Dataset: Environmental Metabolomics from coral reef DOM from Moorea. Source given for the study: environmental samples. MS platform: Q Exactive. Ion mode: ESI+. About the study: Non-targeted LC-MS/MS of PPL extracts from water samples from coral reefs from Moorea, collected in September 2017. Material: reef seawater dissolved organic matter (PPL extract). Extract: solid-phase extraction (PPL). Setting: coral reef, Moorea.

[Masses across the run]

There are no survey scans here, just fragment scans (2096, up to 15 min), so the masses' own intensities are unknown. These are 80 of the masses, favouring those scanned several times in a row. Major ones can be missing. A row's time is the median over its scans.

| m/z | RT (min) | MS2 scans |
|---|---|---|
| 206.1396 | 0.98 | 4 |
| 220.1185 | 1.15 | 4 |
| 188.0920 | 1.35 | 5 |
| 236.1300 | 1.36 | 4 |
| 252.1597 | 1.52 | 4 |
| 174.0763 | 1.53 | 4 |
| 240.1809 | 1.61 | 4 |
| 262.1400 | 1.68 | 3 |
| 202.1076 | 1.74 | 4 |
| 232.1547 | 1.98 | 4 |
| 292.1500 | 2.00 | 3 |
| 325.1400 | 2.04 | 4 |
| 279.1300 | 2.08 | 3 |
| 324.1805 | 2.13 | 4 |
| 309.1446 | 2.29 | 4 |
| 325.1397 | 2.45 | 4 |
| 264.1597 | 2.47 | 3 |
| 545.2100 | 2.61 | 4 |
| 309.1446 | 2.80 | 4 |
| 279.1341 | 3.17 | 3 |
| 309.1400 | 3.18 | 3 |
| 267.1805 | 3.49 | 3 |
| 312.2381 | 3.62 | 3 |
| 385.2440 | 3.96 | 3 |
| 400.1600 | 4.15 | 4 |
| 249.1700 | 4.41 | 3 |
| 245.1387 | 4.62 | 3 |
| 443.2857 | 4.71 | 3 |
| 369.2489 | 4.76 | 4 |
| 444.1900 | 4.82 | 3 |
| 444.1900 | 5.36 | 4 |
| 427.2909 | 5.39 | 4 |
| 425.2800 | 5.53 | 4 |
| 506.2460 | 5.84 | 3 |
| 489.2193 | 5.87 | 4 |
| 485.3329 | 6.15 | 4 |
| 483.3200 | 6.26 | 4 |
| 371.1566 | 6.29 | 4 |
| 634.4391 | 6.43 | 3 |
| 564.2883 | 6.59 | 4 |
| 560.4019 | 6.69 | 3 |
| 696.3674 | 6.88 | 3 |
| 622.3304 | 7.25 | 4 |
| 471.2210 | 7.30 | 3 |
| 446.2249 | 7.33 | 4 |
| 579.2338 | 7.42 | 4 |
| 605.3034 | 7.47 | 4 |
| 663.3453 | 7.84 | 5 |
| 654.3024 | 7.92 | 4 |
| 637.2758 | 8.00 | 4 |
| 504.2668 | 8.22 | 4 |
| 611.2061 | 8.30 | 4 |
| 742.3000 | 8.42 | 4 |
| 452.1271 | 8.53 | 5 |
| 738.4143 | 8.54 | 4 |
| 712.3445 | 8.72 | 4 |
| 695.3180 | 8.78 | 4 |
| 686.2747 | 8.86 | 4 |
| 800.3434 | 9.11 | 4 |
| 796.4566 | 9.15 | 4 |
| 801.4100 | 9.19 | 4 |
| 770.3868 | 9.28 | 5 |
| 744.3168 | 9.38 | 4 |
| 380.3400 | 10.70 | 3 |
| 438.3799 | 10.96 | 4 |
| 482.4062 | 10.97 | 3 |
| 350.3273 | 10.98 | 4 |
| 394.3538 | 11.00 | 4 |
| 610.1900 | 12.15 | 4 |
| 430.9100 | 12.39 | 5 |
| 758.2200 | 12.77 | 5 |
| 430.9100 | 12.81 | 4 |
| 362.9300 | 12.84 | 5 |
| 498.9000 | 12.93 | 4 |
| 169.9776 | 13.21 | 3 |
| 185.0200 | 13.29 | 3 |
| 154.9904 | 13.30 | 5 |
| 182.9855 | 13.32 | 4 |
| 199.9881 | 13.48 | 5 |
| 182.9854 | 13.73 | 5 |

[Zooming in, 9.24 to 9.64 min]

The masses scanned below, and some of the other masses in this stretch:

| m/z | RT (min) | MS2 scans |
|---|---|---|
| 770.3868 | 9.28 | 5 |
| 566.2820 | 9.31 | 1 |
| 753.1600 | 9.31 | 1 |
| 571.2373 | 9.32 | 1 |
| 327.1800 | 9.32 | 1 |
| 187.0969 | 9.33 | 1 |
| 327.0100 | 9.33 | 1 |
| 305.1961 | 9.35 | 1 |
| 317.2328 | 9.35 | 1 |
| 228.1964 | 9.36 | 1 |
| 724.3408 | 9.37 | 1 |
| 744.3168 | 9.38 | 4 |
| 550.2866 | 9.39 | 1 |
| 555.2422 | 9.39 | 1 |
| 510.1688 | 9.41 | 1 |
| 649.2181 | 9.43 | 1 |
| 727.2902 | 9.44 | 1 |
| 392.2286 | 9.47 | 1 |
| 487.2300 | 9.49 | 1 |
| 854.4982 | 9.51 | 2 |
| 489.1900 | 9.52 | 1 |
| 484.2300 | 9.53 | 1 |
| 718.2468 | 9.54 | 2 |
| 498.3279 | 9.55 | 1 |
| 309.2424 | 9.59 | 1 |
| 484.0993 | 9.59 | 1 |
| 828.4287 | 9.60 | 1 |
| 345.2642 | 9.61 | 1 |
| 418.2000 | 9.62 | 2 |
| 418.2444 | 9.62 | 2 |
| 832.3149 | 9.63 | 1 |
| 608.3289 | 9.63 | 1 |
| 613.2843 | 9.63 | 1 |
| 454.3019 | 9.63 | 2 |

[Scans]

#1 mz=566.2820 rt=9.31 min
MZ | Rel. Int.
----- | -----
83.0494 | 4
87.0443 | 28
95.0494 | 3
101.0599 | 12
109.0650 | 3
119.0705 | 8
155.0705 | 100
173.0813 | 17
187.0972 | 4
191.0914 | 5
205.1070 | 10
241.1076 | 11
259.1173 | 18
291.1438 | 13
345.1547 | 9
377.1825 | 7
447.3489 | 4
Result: C25H44NO13+; most likely C25H40O13 as [M+NH4]+. No structure assigned.
Ranked candidates for C25H40O13 [M+NH4]+:
  COC(=O)CC(C)OC(=O)CC(C)OC(=O)CC(C)OC(=O)CC(C)OC(=O)CC(C)OC(=O)CC(C)O (in silico) (0.16)
  something else (0.84)
Annotated peaks:
  87.0443: C4H7O2+
  101.0599: C5H9O2+
  119.0705: C5H11O3+
  155.0705: C8H11O3+
  173.0813: C8H13O4+
  191.0914: C8H15O5+
  205.1070: C9H17O5+
  241.1076: C12H17O5+
  259.1173: C12H19O6+
  291.1438: C13H23O7+
  345.1547: C16H25O8+
  377.1825: C17H29O9+

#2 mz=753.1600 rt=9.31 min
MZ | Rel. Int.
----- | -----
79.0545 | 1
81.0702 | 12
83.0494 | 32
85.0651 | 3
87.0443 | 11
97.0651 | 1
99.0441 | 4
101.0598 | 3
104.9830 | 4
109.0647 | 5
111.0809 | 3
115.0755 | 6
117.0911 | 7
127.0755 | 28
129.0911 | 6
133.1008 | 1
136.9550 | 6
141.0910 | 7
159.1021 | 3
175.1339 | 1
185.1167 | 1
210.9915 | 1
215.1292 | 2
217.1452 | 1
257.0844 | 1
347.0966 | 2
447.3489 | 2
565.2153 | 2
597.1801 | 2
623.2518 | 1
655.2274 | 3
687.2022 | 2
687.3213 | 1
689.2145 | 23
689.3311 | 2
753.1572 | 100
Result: Small ions: 159.1021 C8H15O3+, 141.0910 C8H13O2+, 129.0911 C7H13O2+, 127.0755 C7H11O2+, 117.0911 C6H13O2+, 115.0755 C6H11O2+, 111.0809 C7H11O+, 109.0647 C7H9O+, 101.0598 C5H9O2+, 99.0441 C5H7O2+, 87.0443 C4H7O2+, 85.0651 C5H9O+, 83.0494 C5H7O+, 81.0702 C6H9+. Formula candidates: C26H41O21S2+, score 0.10.

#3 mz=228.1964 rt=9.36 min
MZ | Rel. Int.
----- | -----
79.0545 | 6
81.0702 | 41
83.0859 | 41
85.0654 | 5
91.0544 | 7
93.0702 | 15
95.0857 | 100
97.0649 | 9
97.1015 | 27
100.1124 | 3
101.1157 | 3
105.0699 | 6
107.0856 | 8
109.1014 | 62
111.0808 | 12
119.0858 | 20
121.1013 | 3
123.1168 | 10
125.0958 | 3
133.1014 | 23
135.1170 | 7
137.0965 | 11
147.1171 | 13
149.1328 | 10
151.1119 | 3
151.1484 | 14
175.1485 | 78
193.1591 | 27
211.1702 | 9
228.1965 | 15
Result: Composition C13H26NO2+; not identified further. Likely class: Fatty Acyls.
Annotated peaks:
  79.0545: C6H7+
  81.0702: C6H9+
  83.0859: C6H11+
  85.0654: C5H9O+
  91.0544: C7H7+
  93.0702: C7H9+
  95.0857: C7H11+
  97.0649: C6H9O+
  97.1015: C7H13+
  105.0699: C8H9+
  107.0856: C8H11+
  109.1014: C8H13+
  111.0808: C7H11O+
  119.0858: C9H11+
  123.1168: C9H15+
  133.1014: C10H13+
  135.1170: C10H15+
  147.1171: C11H15+
  149.1328: C11H17+
  151.1484: C11H19+ (C2H7NO2 lost)
  175.1485: C13H19+ (2 H2O + NH3 lost)
  193.1591: C13H21O+ (H2O + NH3 lost)
  211.1702: C13H23O2+ (NH3 lost)
  228.1965: precursor

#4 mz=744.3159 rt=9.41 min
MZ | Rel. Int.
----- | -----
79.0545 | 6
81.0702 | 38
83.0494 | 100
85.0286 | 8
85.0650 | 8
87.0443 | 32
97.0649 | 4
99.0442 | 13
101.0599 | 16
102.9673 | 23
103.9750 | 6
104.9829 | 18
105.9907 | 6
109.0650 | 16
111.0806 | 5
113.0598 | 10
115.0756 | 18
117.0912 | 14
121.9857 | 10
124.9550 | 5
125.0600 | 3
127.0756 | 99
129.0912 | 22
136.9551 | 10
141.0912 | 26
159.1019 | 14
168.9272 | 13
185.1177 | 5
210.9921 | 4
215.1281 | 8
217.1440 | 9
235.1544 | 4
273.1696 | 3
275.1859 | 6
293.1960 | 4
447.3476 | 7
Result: Small ions: 159.1019 C8H15O3+, 141.0912 C8H13O2+, 129.0912 C7H13O2+, 127.0756 C7H11O2+, 117.0912 C6H13O2+, 115.0756 C6H11O2+, 113.0598 C6H9O2+, 111.0806 C7H11O+, 109.0650 C7H9O+, 101.0599 C5H9O2+, 99.0442 C5H7O2+, 87.0443 C4H7O2+, 85.0650 C5H9O+, 85.0286 C4H5O2+, 83.0494 C5H7O+, 81.0702 C6H9+, 79.0545 C6H7+.

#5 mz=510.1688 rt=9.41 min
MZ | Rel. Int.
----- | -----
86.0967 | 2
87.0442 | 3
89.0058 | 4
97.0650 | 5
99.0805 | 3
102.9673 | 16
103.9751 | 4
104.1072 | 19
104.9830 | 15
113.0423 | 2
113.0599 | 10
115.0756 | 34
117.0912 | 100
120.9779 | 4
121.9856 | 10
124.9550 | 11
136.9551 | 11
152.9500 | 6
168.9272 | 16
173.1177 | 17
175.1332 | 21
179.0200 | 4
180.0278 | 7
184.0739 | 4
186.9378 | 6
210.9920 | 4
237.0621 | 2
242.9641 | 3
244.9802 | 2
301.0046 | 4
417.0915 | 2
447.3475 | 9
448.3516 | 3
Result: Small ions: 173.1177 C9H17O3+, 117.0912 C6H13O2+, 115.0756 C6H11O2+, 113.0599 C6H9O2+, 104.1072 C5H14NO+.

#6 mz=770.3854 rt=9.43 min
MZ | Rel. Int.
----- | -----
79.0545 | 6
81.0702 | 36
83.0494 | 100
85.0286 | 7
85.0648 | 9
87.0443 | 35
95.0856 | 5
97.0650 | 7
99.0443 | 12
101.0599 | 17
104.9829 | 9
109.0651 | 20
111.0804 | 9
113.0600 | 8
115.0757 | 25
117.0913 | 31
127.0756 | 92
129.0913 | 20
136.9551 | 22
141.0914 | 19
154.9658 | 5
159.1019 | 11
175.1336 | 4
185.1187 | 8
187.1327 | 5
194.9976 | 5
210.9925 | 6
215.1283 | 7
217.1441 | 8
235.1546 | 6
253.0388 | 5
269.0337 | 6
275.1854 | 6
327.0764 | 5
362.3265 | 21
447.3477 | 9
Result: Small ions: 159.1019 C8H15O3+, 141.0914 C8H13O2+, 129.0913 C7H13O2+, 127.0756 C7H11O2+, 117.0913 C6H13O2+, 115.0757 C6H11O2+, 113.0600 C6H9O2+, 111.0804 C7H11O+, 109.0651 C7H9O+, 101.0599 C5H9O2+, 99.0443 C5H7O2+, 97.0650 C6H9O+, 95.0856 C7H11+, 87.0443 C4H7O2+, 85.0648 C5H9O+, 85.0286 C4H5O2+, 83.0494 C5H7O+, 81.0702 C6H9+, 79.0545 C6H7+.

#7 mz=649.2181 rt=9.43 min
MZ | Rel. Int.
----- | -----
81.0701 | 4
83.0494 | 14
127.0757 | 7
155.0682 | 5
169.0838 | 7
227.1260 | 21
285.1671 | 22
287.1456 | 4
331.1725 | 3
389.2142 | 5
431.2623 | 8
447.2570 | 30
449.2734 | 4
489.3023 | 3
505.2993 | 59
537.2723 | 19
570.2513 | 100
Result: Small ions: 127.0757 C7H11O2+, 83.0494 C5H7O+.

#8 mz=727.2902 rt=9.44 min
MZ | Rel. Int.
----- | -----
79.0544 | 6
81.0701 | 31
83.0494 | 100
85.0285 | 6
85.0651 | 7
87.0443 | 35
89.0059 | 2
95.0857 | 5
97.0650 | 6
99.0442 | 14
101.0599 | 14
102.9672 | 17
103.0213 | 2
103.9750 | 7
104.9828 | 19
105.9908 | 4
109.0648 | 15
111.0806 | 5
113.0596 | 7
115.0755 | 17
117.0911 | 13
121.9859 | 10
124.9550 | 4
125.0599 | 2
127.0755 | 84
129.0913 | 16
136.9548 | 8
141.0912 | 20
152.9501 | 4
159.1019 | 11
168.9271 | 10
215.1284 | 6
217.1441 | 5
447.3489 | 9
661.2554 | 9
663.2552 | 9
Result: Small ions: 159.1019 C8H15O3+, 141.0912 C8H13O2+, 129.0913 C7H13O2+, 127.0755 C7H11O2+, 117.0911 C6H13O2+, 115.0755 C6H11O2+, 113.0596 C6H9O2+, 111.0806 C7H11O+, 109.0648 C7H9O+, 101.0599 C5H9O2+, 99.0442 C5H7O2+, 97.0650 C6H9O+, 87.0443 C4H7O2+, 85.0651 C5H9O+, 85.0285 C4H5O2+, 83.0494 C5H7O+, 81.0701 C6H9+, 79.0544 C6H7+.

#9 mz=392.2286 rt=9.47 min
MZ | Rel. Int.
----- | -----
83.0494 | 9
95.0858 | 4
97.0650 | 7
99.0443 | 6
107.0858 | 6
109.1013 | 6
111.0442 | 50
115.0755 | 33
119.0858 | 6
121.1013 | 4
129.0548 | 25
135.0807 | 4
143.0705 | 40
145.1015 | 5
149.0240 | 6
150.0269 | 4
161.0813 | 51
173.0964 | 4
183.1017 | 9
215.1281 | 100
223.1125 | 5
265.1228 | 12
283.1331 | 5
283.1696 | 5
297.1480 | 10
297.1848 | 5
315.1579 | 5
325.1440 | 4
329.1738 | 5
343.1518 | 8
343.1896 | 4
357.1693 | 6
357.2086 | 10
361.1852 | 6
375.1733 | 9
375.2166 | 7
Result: C18H34NO8+; most likely C18H30O8 as [M+NH4]+. No structure assigned.
Annotated peaks:
  83.0494: C5H7O+
  95.0858: C7H11+
  97.0650: C6H9O+
  99.0443: C5H7O2+
  107.0858: C8H11+
  109.1013: C8H13+
  111.0442: C6H7O2+
  115.0755: C6H11O2+
  119.0858: C9H11+
  121.1013: C9H13+
  129.0548: C6H9O3+
  135.0807: C9H11O+
  143.0705: C7H11O3+
  145.1015: C11H13+
  149.0240: C8H5O3+
  161.0813: C7H13O4+
  173.0964: C12H13O+
  183.1017: C10H15O3+
  215.1281: C11H19O4+
  361.1852: C17H29O8+ (CH5N lost)

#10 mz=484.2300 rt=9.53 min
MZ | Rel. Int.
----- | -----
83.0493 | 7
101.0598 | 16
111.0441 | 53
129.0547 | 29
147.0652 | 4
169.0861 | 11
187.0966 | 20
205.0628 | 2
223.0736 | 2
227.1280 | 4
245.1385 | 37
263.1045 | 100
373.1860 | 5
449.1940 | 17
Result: Neutral losses: H2O + NH3 to 449.1940. Small ions: 129.0547 C6H9O3+, 111.0441 C6H7O2+, 101.0598 C5H9O2+, 83.0493 C5H7O+.

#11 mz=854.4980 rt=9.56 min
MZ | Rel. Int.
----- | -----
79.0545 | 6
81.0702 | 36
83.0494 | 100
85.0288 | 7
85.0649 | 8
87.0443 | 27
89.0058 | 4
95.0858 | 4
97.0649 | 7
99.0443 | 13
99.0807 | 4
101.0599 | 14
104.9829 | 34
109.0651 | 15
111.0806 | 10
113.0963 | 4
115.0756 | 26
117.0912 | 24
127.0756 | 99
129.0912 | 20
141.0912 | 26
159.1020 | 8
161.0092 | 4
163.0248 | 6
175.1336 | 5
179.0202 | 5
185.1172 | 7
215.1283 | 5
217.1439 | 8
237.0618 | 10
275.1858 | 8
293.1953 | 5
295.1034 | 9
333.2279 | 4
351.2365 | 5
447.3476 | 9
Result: Small ions: 159.1020 C8H15O3+, 141.0912 C8H13O2+, 129.0912 C7H13O2+, 127.0756 C7H11O2+, 117.0912 C6H13O2+, 115.0756 C6H11O2+, 111.0806 C7H11O+, 109.0651 C7H9O+, 101.0599 C5H9O2+, 99.0443 C5H7O2+, 97.0649 C6H9O+, 87.0443 C4H7O2+, 85.0649 C5H9O+, 85.0288 C4H5O2+, 83.0494 C5H7O+, 81.0702 C6H9+, 79.0545 C6H7+.

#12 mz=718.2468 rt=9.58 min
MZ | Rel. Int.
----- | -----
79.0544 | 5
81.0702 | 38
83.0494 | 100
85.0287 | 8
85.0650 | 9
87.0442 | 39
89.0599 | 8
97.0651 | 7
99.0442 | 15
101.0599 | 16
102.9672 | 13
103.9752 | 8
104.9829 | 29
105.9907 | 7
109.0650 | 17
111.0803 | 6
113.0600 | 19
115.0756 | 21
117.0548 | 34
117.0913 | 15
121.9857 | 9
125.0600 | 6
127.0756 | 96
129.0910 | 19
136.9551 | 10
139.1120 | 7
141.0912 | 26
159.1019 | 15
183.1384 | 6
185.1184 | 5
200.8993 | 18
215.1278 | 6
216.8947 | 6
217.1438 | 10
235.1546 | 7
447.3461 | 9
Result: Small ions: 159.1019 C8H15O3+, 141.0912 C8H13O2+, 139.1120 C9H15O+, 129.0910 C7H13O2+, 127.0756 C7H11O2+, 125.0600 C7H9O2+, 117.0913 C6H13O2+, 117.0548 C5H9O3+, 115.0756 C6H11O2+, 113.0600 C6H9O2+, 111.0803 C7H11O+, 109.0650 C7H9O+, 101.0599 C5H9O2+, 99.0442 C5H7O2+, 97.0651 C6H9O+, 89.0599 C4H9O2+, 87.0442 C4H7O2+, 85.0650 C5H9O+, 85.0287 C4H5O2+, 83.0494 C5H7O+, 81.0702 C6H9+, 79.0544 C6H7+.

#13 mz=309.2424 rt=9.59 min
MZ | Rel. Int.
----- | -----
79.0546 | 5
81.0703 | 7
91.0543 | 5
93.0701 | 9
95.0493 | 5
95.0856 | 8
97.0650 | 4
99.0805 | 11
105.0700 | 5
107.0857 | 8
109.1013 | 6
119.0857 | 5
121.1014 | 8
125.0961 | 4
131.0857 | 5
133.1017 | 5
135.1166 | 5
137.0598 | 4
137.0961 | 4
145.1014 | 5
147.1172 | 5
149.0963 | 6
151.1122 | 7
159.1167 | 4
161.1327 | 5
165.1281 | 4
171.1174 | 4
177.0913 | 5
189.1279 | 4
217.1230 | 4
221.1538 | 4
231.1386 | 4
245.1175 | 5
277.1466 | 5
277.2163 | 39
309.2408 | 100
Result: Neutral losses: CH4O to 277.2163. Formula candidates: C19H33O3+, score 0.69. Assuming C19H33O3+: assigned product ions: 277.2163 C18H29O2+, 221.1538 C14H21O2+, 165.1281 C11H17O+, 161.1327 C12H17+, 159.1167 C12H15+, 151.1122 C10H15O+, 149.0963 C10H13O+, 147.1172 C11H15+, 145.1014 C11H13+, 137.0961 C9H13O+, 137.0598 C8H9O2+, 135.1166 C10H15+, 133.1017 C10H13+, 131.0857 C10H11+, 125.0961 C8H13O+, 121.1014 C9H13+, 119.0857 C9H11+, 109.1013 C8H13+, 107.0857 C8H11+, 105.0700 C8H9+, 99.0805 C6H11O+, 97.0650 C6H9O+, 95.0856 C7H11+, 95.0493 C6H7O+, 93.0701 C7H9+, 91.0543 C7H7+, 81.0703 C6H9+, 79.0546 C6H7+. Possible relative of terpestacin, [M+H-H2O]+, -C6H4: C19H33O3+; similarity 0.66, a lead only.

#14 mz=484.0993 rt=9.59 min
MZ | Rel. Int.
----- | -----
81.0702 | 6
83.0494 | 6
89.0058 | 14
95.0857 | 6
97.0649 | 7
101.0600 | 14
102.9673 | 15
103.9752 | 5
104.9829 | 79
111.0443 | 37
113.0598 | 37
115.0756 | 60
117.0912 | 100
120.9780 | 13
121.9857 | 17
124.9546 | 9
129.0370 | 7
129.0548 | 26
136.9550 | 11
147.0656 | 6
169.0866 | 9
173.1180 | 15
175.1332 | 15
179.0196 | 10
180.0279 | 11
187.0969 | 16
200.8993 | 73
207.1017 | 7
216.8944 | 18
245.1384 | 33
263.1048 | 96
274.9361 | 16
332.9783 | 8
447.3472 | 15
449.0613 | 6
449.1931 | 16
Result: Small ions: 173.1180 C9H17O3+, 169.0866 C9H13O3+, 147.0656 C6H11O4+, 129.0548 C6H9O3+, 117.0912 C6H13O2+, 115.0756 C6H11O2+, 113.0598 C6H9O2+, 111.0443 C6H7O2+, 101.0600 C5H9O2+, 97.0649 C6H9O+, 95.0857 C7H11+, 83.0494 C5H7O+, 81.0702 C6H9+.

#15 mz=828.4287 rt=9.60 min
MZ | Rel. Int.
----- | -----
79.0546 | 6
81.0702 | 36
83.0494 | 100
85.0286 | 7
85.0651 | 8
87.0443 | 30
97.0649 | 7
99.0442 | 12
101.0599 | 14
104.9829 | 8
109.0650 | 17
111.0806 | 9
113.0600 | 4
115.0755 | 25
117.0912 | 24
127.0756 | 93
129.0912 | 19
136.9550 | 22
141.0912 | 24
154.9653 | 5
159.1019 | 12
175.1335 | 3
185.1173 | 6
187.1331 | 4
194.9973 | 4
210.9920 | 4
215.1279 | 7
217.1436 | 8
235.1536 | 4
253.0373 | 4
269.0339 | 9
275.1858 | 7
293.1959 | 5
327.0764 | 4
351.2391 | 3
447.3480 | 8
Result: Small ions: 159.1019 C8H15O3+, 141.0912 C8H13O2+, 129.0912 C7H13O2+, 127.0756 C7H11O2+, 117.0912 C6H13O2+, 115.0755 C6H11O2+, 111.0806 C7H11O+, 109.0650 C7H9O+, 101.0599 C5H9O2+, 99.0442 C5H7O2+, 97.0649 C6H9O+, 87.0443 C4H7O2+, 85.0651 C5H9O+, 85.0286 C4H5O2+, 83.0494 C5H7O+, 81.0702 C6H9+, 79.0546 C6H7+.

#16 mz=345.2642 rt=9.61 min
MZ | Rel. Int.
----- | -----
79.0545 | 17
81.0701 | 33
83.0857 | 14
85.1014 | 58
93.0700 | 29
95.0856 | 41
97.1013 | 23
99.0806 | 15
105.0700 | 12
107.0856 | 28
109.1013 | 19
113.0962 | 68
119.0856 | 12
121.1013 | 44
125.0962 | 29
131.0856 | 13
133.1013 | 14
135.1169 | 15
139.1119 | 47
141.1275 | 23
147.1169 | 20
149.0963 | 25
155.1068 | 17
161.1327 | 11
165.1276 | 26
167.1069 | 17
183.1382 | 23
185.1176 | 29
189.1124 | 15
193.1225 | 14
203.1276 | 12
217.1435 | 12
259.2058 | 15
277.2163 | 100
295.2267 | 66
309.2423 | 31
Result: Tentatively the lipid FA 18:1;O3 methyl ester (C19H36O5, [M+H]+).
Annotated peaks:
  79.0545: C6H7+
  81.0701: C6H9+
  83.0857: C6H11+
  85.1014: C6H13+
  93.0700: C7H9+
  95.0856: C7H11+
  97.1013: C7H13+
  99.0806: C6H11O+
  105.0700: C8H9+
  107.0856: C8H11+
  109.1013: C8H13+
  113.0962: C7H13O+
  119.0856: C9H11+
  121.1013: C9H13+
  125.0962: C8H13O+
  131.0856: C10H11+
  133.1013: C10H13+
  135.1169: C10H15+
  139.1119: C9H15O+
  141.1275: C9H17O+
  147.1169: C11H15+
  149.0963: C10H13O+
  155.1068: C9H15O2+
  161.1327: C12H17+
  165.1276: C11H17O+
  167.1069: C10H15O2+
  183.1382: C11H19O2+
  185.1176: C10H17O3+
  189.1124: C9H17O4+
  203.1276: C10H19O4+
  217.1435: C11H21O4+
  259.2058: C18H27O+
  277.2163: C18H29O2+
  295.2267: C18H31O3+
  309.2423: C19H33O3+ (2 H2O lost)

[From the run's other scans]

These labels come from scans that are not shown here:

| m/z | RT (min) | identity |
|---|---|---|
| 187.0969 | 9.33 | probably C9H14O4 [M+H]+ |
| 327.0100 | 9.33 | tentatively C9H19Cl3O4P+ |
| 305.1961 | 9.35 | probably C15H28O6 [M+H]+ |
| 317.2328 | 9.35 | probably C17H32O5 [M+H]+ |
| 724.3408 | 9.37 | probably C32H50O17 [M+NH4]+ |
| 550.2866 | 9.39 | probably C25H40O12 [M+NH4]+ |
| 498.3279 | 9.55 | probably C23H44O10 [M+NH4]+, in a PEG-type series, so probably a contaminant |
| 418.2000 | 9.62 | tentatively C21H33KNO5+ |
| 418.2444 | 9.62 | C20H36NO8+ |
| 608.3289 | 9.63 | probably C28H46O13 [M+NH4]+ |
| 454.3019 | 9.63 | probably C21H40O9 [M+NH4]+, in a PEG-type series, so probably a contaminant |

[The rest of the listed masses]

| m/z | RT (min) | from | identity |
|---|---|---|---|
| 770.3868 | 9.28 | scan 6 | unassigned |
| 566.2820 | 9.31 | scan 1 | probably C25H40O13 [M+NH4]+ |
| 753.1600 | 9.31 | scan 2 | unassigned |
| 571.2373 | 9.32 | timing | probably [M+Na]+ of the molecule that gives 566.2820 (C25H40O13) |
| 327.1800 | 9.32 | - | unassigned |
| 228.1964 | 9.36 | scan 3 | C13H26NO2+ |
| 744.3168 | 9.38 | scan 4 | unassigned |
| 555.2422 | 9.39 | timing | probably [M+Na]+ of the molecule that gives 550.2866 (C25H40O12) |
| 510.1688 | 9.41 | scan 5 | unassigned |
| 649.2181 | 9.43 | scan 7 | unassigned |
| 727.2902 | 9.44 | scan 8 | unassigned |
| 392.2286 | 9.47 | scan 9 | probably C18H30O8 [M+NH4]+ |
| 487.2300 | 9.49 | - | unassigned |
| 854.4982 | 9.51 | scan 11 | unassigned |
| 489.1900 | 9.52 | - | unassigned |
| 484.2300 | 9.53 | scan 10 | unassigned |
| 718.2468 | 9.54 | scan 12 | unassigned |
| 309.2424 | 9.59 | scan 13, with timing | probably [M+H-2H2O]+ of the molecule that gives 345.2642 (tentatively FA 18:1;O3 methyl ester) |
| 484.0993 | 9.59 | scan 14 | unassigned |
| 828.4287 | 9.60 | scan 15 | unassigned |
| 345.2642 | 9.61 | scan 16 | tentatively FA 18:1;O3 methyl ester, C19H36O5 [M+H]+ |
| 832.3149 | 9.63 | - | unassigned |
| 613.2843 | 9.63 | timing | probably [M+Na]+ of the molecule that gives 608.3289 (C28H46O13) |

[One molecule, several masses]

- At 9.31 min, 2 masses probably come from one molecule, C25H40O13: 566.2820 [M+NH4]+ and 571.2373 [M+Na]+.
- At 9.39 min, 2 masses probably come from one molecule, C25H40O12: 550.2866 [M+NH4]+ and 555.2422 [M+Na]+.
- At 9.61 min, 2 masses probably come from one molecule, tentatively FA 18:1;O3 methyl ester (C19H36O5): 345.2642 [M+H]+ and 309.2424 [M+H-2H2O]+.
- At 9.63 min, 2 masses probably come from one molecule, C28H46O13: 608.3289 [M+NH4]+ and 613.2843 [M+Na]+.